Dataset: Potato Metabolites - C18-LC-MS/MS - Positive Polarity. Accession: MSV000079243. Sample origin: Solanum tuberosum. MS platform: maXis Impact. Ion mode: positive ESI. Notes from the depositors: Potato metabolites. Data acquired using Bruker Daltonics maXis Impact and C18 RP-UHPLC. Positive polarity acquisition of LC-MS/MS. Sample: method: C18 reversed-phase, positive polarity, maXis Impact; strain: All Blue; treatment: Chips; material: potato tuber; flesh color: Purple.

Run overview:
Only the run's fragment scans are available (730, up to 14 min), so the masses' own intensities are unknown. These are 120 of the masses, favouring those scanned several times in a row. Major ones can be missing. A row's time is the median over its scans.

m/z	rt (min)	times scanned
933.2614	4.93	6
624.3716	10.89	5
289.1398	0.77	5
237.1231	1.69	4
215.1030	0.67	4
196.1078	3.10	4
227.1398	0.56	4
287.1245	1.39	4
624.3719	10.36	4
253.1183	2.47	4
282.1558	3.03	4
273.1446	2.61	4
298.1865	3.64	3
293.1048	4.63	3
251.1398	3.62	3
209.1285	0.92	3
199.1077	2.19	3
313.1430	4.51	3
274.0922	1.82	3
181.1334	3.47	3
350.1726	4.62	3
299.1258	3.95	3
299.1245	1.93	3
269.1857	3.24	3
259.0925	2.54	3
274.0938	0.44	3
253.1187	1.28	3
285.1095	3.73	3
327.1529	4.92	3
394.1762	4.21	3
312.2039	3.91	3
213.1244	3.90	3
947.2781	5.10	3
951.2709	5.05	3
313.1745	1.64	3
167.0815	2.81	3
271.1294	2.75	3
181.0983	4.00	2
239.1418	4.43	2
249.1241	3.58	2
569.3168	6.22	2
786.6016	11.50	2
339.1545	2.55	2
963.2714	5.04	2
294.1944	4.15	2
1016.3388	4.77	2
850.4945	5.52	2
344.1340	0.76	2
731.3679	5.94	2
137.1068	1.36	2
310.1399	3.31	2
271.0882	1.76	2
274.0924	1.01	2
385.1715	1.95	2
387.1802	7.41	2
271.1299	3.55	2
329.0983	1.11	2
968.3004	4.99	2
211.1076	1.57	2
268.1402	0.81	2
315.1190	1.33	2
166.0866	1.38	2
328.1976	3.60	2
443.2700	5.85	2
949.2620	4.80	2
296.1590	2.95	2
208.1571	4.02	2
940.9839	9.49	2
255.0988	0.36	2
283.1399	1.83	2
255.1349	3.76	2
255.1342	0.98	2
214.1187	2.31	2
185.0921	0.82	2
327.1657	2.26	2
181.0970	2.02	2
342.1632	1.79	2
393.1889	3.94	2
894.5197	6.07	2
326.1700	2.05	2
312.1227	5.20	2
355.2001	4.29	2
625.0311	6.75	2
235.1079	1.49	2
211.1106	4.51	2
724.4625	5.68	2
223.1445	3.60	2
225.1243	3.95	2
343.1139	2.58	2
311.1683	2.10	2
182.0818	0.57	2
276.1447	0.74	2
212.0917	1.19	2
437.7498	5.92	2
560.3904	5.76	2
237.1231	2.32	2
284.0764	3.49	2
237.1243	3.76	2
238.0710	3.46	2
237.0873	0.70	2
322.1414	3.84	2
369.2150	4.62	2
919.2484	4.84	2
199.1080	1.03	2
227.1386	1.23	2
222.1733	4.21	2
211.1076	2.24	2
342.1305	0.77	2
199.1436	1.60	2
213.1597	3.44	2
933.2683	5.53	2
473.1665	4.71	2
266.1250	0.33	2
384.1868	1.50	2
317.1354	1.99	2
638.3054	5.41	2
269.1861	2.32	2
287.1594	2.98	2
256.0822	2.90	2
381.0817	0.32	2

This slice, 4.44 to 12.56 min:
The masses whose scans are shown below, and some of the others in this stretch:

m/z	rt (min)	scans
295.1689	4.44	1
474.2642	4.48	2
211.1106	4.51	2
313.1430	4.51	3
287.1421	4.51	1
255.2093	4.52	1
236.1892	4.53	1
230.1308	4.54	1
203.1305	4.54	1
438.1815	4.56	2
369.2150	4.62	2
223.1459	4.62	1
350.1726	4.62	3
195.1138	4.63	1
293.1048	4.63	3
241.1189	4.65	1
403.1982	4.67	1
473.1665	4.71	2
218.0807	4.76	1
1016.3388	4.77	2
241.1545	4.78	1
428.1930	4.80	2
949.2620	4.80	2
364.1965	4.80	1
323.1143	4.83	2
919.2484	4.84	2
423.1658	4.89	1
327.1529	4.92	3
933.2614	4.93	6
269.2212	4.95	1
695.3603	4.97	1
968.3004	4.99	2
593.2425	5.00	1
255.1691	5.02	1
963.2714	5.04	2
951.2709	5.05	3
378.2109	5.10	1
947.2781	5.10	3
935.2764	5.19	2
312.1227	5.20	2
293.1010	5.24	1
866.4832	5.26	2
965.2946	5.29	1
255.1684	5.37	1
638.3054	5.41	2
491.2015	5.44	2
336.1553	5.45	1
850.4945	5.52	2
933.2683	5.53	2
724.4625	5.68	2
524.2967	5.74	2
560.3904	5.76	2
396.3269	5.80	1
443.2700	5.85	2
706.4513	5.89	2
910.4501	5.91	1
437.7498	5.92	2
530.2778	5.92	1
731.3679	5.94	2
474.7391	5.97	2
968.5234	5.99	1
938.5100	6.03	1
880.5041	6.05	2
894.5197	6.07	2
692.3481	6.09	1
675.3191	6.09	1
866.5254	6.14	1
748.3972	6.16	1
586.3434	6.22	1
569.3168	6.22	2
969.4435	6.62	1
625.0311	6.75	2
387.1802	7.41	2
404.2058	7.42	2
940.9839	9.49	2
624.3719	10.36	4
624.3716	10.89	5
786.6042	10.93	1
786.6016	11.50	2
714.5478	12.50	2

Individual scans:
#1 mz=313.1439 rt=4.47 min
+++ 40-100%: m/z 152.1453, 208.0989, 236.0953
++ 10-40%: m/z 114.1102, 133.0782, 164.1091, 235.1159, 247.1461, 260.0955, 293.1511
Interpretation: Tentative composition C19H21O4+. The call may need more than this one scan. Much of the strong signal is not assigned to this ion.

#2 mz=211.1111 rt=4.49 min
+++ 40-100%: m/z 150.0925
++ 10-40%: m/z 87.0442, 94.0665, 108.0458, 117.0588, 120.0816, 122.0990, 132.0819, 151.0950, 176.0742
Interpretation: Neutral losses: H2O + NH3 to 176.0742. By mass alone: 132.0819 C9H10N+.

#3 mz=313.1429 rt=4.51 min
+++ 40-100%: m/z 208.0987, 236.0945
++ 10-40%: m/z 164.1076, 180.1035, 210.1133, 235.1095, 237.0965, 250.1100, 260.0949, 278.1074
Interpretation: By mass alone: 164.1076 C10H14NO+.

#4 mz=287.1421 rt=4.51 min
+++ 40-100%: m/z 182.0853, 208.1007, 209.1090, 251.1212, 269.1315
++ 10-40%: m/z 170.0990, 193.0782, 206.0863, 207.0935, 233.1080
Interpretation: Reads as calcium adduct ion (CaC15H23N2O+). Confidence 0.71.

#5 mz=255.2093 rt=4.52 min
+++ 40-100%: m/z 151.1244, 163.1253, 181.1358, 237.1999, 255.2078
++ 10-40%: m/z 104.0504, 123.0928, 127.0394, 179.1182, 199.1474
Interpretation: Neutral losses: H2O to 237.1999, C4H8 to 199.1474. By mass alone: 123.0928 C7H11N2+.

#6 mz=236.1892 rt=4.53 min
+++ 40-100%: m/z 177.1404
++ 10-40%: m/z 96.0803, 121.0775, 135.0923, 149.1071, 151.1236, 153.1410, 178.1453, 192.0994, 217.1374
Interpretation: By mass alone: 151.1236 C9H15N2+.

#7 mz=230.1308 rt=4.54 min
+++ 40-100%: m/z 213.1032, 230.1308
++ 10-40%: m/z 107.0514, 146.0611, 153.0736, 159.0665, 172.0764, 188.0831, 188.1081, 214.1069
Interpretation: Neutral losses: NH3 to 213.1032, C3H6 to 188.0831.

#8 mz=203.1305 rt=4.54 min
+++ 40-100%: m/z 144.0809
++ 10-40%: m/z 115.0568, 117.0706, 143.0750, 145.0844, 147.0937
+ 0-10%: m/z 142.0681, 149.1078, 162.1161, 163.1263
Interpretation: By mass alone: 144.0809 C10H10N+.

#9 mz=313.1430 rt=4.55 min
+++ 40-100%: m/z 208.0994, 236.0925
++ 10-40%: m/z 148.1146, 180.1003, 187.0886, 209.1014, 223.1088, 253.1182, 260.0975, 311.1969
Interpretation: No annotation.

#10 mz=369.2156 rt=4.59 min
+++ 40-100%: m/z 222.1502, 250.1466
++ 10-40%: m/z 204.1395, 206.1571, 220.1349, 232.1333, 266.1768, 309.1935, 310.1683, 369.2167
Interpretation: Neutral losses: C2H4O2 to 309.1935.

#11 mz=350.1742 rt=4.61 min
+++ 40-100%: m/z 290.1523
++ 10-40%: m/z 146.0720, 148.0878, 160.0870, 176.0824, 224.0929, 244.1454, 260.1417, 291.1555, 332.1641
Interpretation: Likely formula C22H23NO3 ([M+H]+, ion C22H24NO3+). Confidence 0.85.
Assigned peaks: m/z 146.0720 C10H10O+•; m/z 148.0878 C10H12O+•; m/z 160.0870 C11H12O+•; m/z 176.0824 C11H12O2+•; m/z 244.1454 C16H20O2+•; m/z 260.1417 C19H18N+ (C3H6O3 lost); m/z 290.1523 C20H20NO+ (C2H4O2 lost); m/z 332.1641 C22H22NO2+ (H2O lost)
Structure candidates for C22H23NO3 [M+H]+, most likely first: CCC1(CC(=O)O)OCC(Cc2ccccc2)c2c1[nH]c1ccccc21: 15%; not listed: 85%

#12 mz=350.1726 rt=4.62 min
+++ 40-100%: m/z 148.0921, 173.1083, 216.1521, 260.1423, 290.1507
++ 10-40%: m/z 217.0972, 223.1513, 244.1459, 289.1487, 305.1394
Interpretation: Tentative composition C22H24NO3+. A better scan would help confirm this. Much of the strong signal is not assigned to this ion.

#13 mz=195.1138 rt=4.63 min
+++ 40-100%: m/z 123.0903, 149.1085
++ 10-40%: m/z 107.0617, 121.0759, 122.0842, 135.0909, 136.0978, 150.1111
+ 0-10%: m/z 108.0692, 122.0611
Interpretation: Composition C10H15N2O2+; not identified further. A better scan would help confirm this.

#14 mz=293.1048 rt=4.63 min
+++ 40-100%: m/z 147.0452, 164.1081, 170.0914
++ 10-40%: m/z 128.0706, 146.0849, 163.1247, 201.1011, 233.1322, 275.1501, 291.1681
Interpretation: By mass alone: 164.1081 C10H14NO+.

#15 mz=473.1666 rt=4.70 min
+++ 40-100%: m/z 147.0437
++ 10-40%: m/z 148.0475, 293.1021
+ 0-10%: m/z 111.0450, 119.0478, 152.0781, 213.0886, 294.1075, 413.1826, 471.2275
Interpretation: Likely formula C21H28O12 ([M+H]+, ion C21H29O12+). Confidence 0.89.
Assigned peaks: m/z 111.0450 C6H7O2+; m/z 147.0437 C9H7O2+; m/z 293.1021 C15H17O6+
Structure candidates for C21H28O12 [M+H]+, most likely first: CC1OC(OCC2OC(O)C(O)C(O)C2O)C(O)C(O)C1OC(=O)C=Cc1ccc(O)cc1 (in silico): 10%; CC1OC(OCC2OC(O)C(O)C(O)C2O)C(OC(=O)C=Cc2ccc(O)cc2)C(O)C1O (in silico): 5%; not listed: 85%

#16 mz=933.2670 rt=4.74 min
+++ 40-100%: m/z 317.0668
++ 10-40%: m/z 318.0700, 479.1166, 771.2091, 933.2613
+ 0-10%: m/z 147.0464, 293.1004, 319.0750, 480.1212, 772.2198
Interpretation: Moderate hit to Petunidin-3-coumaroyl rutinoside-5-glucoside, COc1cc(-c2[o+]c3cc(O)cc(OC4OC(CO)C(O)C(O)C4O)c3cc2OC2OC(COC3OC(C)C(OC(=O)C=Cc4ccc(O)cc4)C(O)C3O)C(O)C(O)C2O)cc(O)c1O; C43H49O23 as [M]+. The formula is firmer than the structure. Class: Phenylpropanoids and polyketides / Flavonoids.
Assigned peaks: m/z 317.0668 C16H13O7+; m/z 479.1166 C22H23O12+; m/z 771.2091 C37H39O18+; m/z 933.2613 C43H49O23+ (precursor)

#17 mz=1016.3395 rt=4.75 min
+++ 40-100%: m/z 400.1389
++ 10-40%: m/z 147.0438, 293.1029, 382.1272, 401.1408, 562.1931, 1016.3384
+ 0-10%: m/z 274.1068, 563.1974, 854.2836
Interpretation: Level 3: related to the [M]+ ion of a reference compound, COc1cc(-c2[o+]c3cccc(OC4OC(CO)C(O)C(O)C4O)c3cc2OC2OC(COC3OC(C)C(OC(=O)C=Cc4ccc(O)cc4)C(O)C3O)C(O)C(O)C2O)cc(O)c1O, with +C5H9NO (+99.0684 Da). Ion formula C48H58NO23+. Treat the relationship as a lead only.
Assigned peaks: m/z 147.0438 C9H7O2+; m/z 293.1029 C15H17O6+; m/z 400.1389 C21H22NO7+; m/z 854.2836 C42H48NO18+; m/z 1016.3384 C48H58NO23+ (precursor)

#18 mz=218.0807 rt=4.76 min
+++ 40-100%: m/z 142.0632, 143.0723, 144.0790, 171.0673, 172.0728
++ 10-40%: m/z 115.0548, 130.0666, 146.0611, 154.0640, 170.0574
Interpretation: Likely formula C12H11NO3 ([M+H]+, ion C12H12NO3+).

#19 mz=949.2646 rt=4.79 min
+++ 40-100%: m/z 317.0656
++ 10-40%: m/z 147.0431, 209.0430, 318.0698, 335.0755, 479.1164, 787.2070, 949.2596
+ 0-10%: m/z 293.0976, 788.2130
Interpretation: [M]+ of C43H49O24; a weak lead is COc1cc(-c2[o+]c3cc(O)cc(OC4OC(CO)C(O)C(O)C4O)c3cc2OC2OC(COC3OC(C)C(OC(=O)C=Cc4ccc(O)c(O)c4)C(O)C3O)C(O)C(O)C2O)cc(O)c1O or something close to it. Confidence 0.52. Likely class: Flavonoids.
Assigned peaks: m/z 147.0431 C9H7O2+; m/z 209.0430 C10H9O5+; m/z 293.0976 C22H13O+; m/z 317.0656 C16H13O7+; m/z 335.0755 C16H15O8+; m/z 479.1164 C22H23O12+; m/z 787.2070 C37H39O19+; m/z 949.2596 C43H49O24+ (precursor)
Structure candidates for C43H49O24 [M]+, most likely first: COc1cc(-c2[o+]c3cc(O)cc(OC4OC(CO)C(O)C(O)C4O)c3cc2OC2OC(COC3OC(C)C(OC(=O)C=Cc4ccc(O)c(O)c4)C(O)C3O)C(O)C(O)C2O)cc(O)c1O: 38%; COc1cc(-c2[o+]c3cc(O)cc(OC4OC(CO)C(O)C(O)C4O)c3cc2OC2OC(COC3OC(C)C(O)C(O)C3O)C(O)C(OC(=O)C=Cc3ccc(O)c(O)c3)C2O)cc(O)c1O: 6%; not listed: 56%

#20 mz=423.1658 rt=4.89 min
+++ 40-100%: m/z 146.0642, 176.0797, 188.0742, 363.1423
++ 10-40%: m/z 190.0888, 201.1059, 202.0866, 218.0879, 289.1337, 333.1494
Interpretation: Neutral losses: C2H4O2 to 363.1423.

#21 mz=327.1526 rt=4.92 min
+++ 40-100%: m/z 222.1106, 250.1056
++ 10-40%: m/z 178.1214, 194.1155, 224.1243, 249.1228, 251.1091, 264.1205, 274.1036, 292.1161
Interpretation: Likely formula C15H22N2O6 ([M+H]+, ion C15H23N2O6+). Confidence 0.74.
Assigned peaks: m/z 178.1214 C11H16NO+; m/z 222.1106 C12H16NO3+; m/z 249.1228 C13H17N2O3+ (C2H6O3 lost); m/z 250.1056 C13H16NO4+ (C2H7NO2 lost); m/z 292.1161 C15H18NO5+ (H2O + NH3 lost)

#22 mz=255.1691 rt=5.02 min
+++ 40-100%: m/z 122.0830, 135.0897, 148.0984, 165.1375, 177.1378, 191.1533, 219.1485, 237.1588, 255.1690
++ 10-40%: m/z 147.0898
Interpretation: Likely formula C13H22N2O3 ([M+H]+, ion C13H23N2O3+). Confidence 0.78.
Assigned peaks: m/z 122.0830 C7H10N2+•; m/z 148.0984 C9H12N2+•; m/z 165.1375 C10H17N2+ (C3H6O3 lost); m/z 177.1378 C11H17N2+ (C2H6O3 lost); m/z 191.1533 C12H19N2+ (CH2O2 + H2O lost); m/z 219.1485 C13H19N2O+ (2 H2O lost); m/z 237.1588 C13H21N2O2+ (H2O lost); m/z 255.1690 C13H23N2O3+ (precursor)

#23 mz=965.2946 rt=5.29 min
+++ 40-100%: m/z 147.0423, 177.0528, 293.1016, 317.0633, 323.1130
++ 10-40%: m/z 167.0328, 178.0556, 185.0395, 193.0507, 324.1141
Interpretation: Likely formula C44H52O24 ([M+H]+, ion C44H53O24+). A better scan would help confirm this. Confidence 0.81.
Assigned peaks: m/z 167.0328 C8H7O4+; m/z 193.0507 C10H9O4+; m/z 293.1016 C15H17O6+; m/z 317.0633 C16H13O7+; m/z 323.1130 C16H19O7+

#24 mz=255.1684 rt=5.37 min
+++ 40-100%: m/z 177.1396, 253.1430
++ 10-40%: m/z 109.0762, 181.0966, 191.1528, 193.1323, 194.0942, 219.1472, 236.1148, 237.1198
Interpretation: Neutral losses: 2 H2O to 219.1472, CH2O2 + H2O to 191.1528.

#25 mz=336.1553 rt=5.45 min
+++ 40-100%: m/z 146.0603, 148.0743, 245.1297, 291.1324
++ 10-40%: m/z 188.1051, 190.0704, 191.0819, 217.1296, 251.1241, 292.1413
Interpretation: Neutral losses: CH3NO to 291.1324. Candidate ion formulas, none certain: C16H22N3O5+ 0.39.

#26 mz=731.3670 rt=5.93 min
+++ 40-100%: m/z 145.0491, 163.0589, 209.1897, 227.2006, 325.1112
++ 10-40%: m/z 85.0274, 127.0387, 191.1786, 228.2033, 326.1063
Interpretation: Likely formula C32H58O18 ([M+H]+, ion C32H59O18+). Confidence 0.93.
Assigned peaks: m/z 85.0274 C4H5O2+; m/z 127.0387 C6H7O3+; m/z 145.0491 C6H9O4+; m/z 163.0589 C6H11O5+; m/z 191.1786 C14H23+; m/z 209.1897 C14H25O+; m/z 227.2006 C14H27O2+; m/z 325.1112 C12H21O10+; m/z 326.1063 C26H14+•

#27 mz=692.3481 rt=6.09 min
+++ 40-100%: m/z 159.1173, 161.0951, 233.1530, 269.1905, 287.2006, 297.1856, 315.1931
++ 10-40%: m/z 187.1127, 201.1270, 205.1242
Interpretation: Likely formula C32H50O15 ([M+NH4]+, ion C32H54NO15+). Confidence 0.96. Likely class: Prenol lipids.
Assigned peaks: m/z 159.1173 C12H15+; m/z 161.0951 C11H13O+; m/z 187.1127 C13H15O+; m/z 201.1270 C14H17O+; m/z 233.1530 C15H21O2+; m/z 269.1905 C19H25O+; m/z 287.2006 C19H27O2+; m/z 297.1856 C20H25O2+; m/z 315.1931 C20H27O3+

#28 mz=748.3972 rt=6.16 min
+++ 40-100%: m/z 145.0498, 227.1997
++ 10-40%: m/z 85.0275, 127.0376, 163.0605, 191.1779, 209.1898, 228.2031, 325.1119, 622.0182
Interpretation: Likely formula C32H58O18 ([M+NH4]+, ion C32H62NO18+). Confidence 0.94.
Assigned peaks: m/z 85.0275 C4H5O2+; m/z 127.0376 C6H7O3+; m/z 145.0498 C6H9O4+; m/z 163.0605 C6H11O5+; m/z 191.1779 C14H23+; m/z 209.1898 C14H25O+; m/z 227.1997 C14H27O2+; m/z 325.1119 C12H21O10+

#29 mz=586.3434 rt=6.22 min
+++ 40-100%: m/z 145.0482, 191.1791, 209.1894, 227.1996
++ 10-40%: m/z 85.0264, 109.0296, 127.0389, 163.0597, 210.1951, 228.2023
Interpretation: Likely formula C26H48O13 ([M+NH4]+, ion C26H52NO13+). Confidence 0.97.
Assigned peaks: m/z 127.0389 C6H7O3+; m/z 145.0482 C6H9O4+; m/z 163.0597 C6H11O5+; m/z 191.1791 C14H23+; m/z 209.1894 C14H25O+; m/z 227.1996 C14H27O2+

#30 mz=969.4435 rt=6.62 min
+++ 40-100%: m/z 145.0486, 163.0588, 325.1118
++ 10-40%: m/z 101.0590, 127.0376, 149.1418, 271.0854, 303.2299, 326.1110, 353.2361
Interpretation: No confident match or formula.

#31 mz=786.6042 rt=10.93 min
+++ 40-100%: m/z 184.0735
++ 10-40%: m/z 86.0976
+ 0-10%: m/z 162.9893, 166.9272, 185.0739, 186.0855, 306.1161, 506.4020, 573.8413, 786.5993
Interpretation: PC 36:2, C44H84NO8P, [M+H]+; phosphatidylcholine by its class-specific fragments. Sum composition; the individual chains are not resolved.
Assigned peaks: m/z 184.0735 C5H15NO4P+; m/z 786.5993 C44H85NO8P+ (precursor)

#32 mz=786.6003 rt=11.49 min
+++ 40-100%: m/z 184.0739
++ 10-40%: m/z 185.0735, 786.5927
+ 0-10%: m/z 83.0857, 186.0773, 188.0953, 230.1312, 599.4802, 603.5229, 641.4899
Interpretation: Level 3: PC 36:2 | C44H84NO8P | [M+H]+. Sum composition; the individual chains are not resolved.
Assigned peaks: m/z 83.0857 C6H11+; m/z 184.0739 C5H15NO4P+; m/z 599.4802 C35H68O5P+; m/z 641.4899 C37H70O6P+; m/z 786.5927 C44H85NO8P+ (precursor)

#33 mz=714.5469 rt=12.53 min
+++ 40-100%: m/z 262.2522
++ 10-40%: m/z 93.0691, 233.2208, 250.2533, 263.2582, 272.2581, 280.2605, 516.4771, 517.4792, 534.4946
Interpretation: Probably HexCer 34:2;O3, C40H75NO9, as [M+H]+. Confidence 0.74.
Assigned peaks: m/z 93.0691 C7H9+; m/z 250.2533 C17H32N+; m/z 262.2522 C18H32N+; m/z 272.2581 C16H34NO2+; m/z 516.4771 C34H62NO2+

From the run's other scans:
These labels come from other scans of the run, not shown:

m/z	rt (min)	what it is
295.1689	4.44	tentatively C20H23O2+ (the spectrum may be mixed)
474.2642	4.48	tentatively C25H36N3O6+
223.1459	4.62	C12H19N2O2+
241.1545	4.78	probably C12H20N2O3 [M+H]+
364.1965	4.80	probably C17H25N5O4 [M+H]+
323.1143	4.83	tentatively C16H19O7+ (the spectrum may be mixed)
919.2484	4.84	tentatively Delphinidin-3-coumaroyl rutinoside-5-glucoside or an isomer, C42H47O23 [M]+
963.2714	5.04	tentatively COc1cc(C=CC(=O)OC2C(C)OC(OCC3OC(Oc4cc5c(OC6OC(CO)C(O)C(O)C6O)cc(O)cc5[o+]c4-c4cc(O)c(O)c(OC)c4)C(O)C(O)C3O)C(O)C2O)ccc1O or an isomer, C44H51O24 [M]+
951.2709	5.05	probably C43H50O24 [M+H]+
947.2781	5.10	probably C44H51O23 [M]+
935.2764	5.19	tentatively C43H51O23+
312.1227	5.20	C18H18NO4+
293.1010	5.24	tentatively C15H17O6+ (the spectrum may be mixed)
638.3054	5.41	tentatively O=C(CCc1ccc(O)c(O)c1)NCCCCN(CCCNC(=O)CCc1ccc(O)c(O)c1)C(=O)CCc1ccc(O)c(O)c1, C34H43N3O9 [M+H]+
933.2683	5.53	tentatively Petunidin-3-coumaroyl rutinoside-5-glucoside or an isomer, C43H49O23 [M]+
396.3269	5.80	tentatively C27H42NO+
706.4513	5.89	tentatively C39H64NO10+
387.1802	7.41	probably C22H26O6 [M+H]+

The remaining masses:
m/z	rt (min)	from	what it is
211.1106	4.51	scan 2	no label
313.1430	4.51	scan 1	tentatively C19H21O4+ (the spectrum may be mixed)
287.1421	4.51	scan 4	probably a calcium adduct ion
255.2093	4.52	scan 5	no label
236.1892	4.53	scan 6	no label
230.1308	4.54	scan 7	no label
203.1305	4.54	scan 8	no label
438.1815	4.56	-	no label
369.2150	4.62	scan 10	no label
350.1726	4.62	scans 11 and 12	probably C22H23NO3 [M+H]+
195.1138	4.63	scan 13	probably C10H15N2O2+
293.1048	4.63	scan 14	no label
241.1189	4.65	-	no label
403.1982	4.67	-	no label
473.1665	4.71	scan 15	probably C21H28O12 [M+H]+
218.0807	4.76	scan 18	probably C12H11NO3 [M+H]+
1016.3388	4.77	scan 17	C48H58NO23+
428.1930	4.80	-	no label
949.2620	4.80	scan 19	tentatively COc1cc(-c2[o+]c3cc(O)cc(OC4OC(CO)C(O)C(O)C4O)c3cc2OC2OC(COC3OC(C)C(OC(=O)C=Cc4ccc(O)c(O)c4)C(O)C3O)C(O)C(O)C2O)cc(O)c1O or an isomer, C43H49O24 [M]+
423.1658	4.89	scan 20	no label
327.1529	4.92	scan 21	probably C15H22N2O6 [M+H]+
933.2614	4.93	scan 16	tentatively Petunidin-3-coumaroyl rutinoside-5-glucoside or an isomer, C43H49O23 [M]+
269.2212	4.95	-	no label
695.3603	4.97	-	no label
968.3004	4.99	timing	probably [M+NH4]+ of the molecule that gives 951.2709 (C43H50O24)
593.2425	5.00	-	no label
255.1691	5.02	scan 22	probably C13H22N2O3 [M+H]+
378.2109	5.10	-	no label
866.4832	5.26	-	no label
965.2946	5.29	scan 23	probably C44H52O24 [M+H]+
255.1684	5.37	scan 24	no label
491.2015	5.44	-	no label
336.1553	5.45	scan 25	no label
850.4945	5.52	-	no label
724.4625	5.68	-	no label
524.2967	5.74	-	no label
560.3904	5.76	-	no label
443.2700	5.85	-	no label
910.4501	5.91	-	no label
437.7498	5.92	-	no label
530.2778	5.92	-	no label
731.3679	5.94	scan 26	probably C32H58O18 [M+H]+
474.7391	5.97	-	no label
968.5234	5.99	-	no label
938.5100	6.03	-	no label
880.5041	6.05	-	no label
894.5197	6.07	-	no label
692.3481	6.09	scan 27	probably C32H50O15 [M+NH4]+
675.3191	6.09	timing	probably [M+H]+ of the molecule that gives 692.3481 (C32H50O15)
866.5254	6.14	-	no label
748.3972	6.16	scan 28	probably C32H58O18 [M+NH4]+
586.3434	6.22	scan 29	probably C26H48O13 [M+NH4]+
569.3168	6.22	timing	probably [M+H]+ of the molecule that gives 586.3434 (C26H48O13)
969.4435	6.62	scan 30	no label
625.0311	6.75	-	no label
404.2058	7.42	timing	probably [M+NH4]+ of the molecule that gives 387.1802 (C22H26O6)
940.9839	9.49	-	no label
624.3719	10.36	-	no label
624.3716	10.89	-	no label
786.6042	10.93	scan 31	PC 36:2, C44H84NO8P [M+H]+
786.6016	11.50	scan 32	PC 36:2, C44H84NO8P [M+H]+
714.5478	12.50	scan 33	likely HexCer 34:2;O3, C40H75NO9 [M+H]+

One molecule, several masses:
- At 5.05 min, 2 masses probably come from one molecule, C43H50O24: 951.2709 [M+H]+ and 968.3004 [M+NH4]+.
- At 6.09 min, 2 masses probably come from one molecule, C32H50O15: 692.3481 [M+NH4]+ and 675.3191 [M+H]+.
- At 6.22 min, 2 masses probably come from one molecule, C26H48O13: 586.3434 [M+NH4]+ and 569.3168 [M+H]+.
- At 7.41 min, 2 masses probably come from one molecule, C22H26O6: 387.1802 [M+H]+ and 404.2058 [M+NH4]+.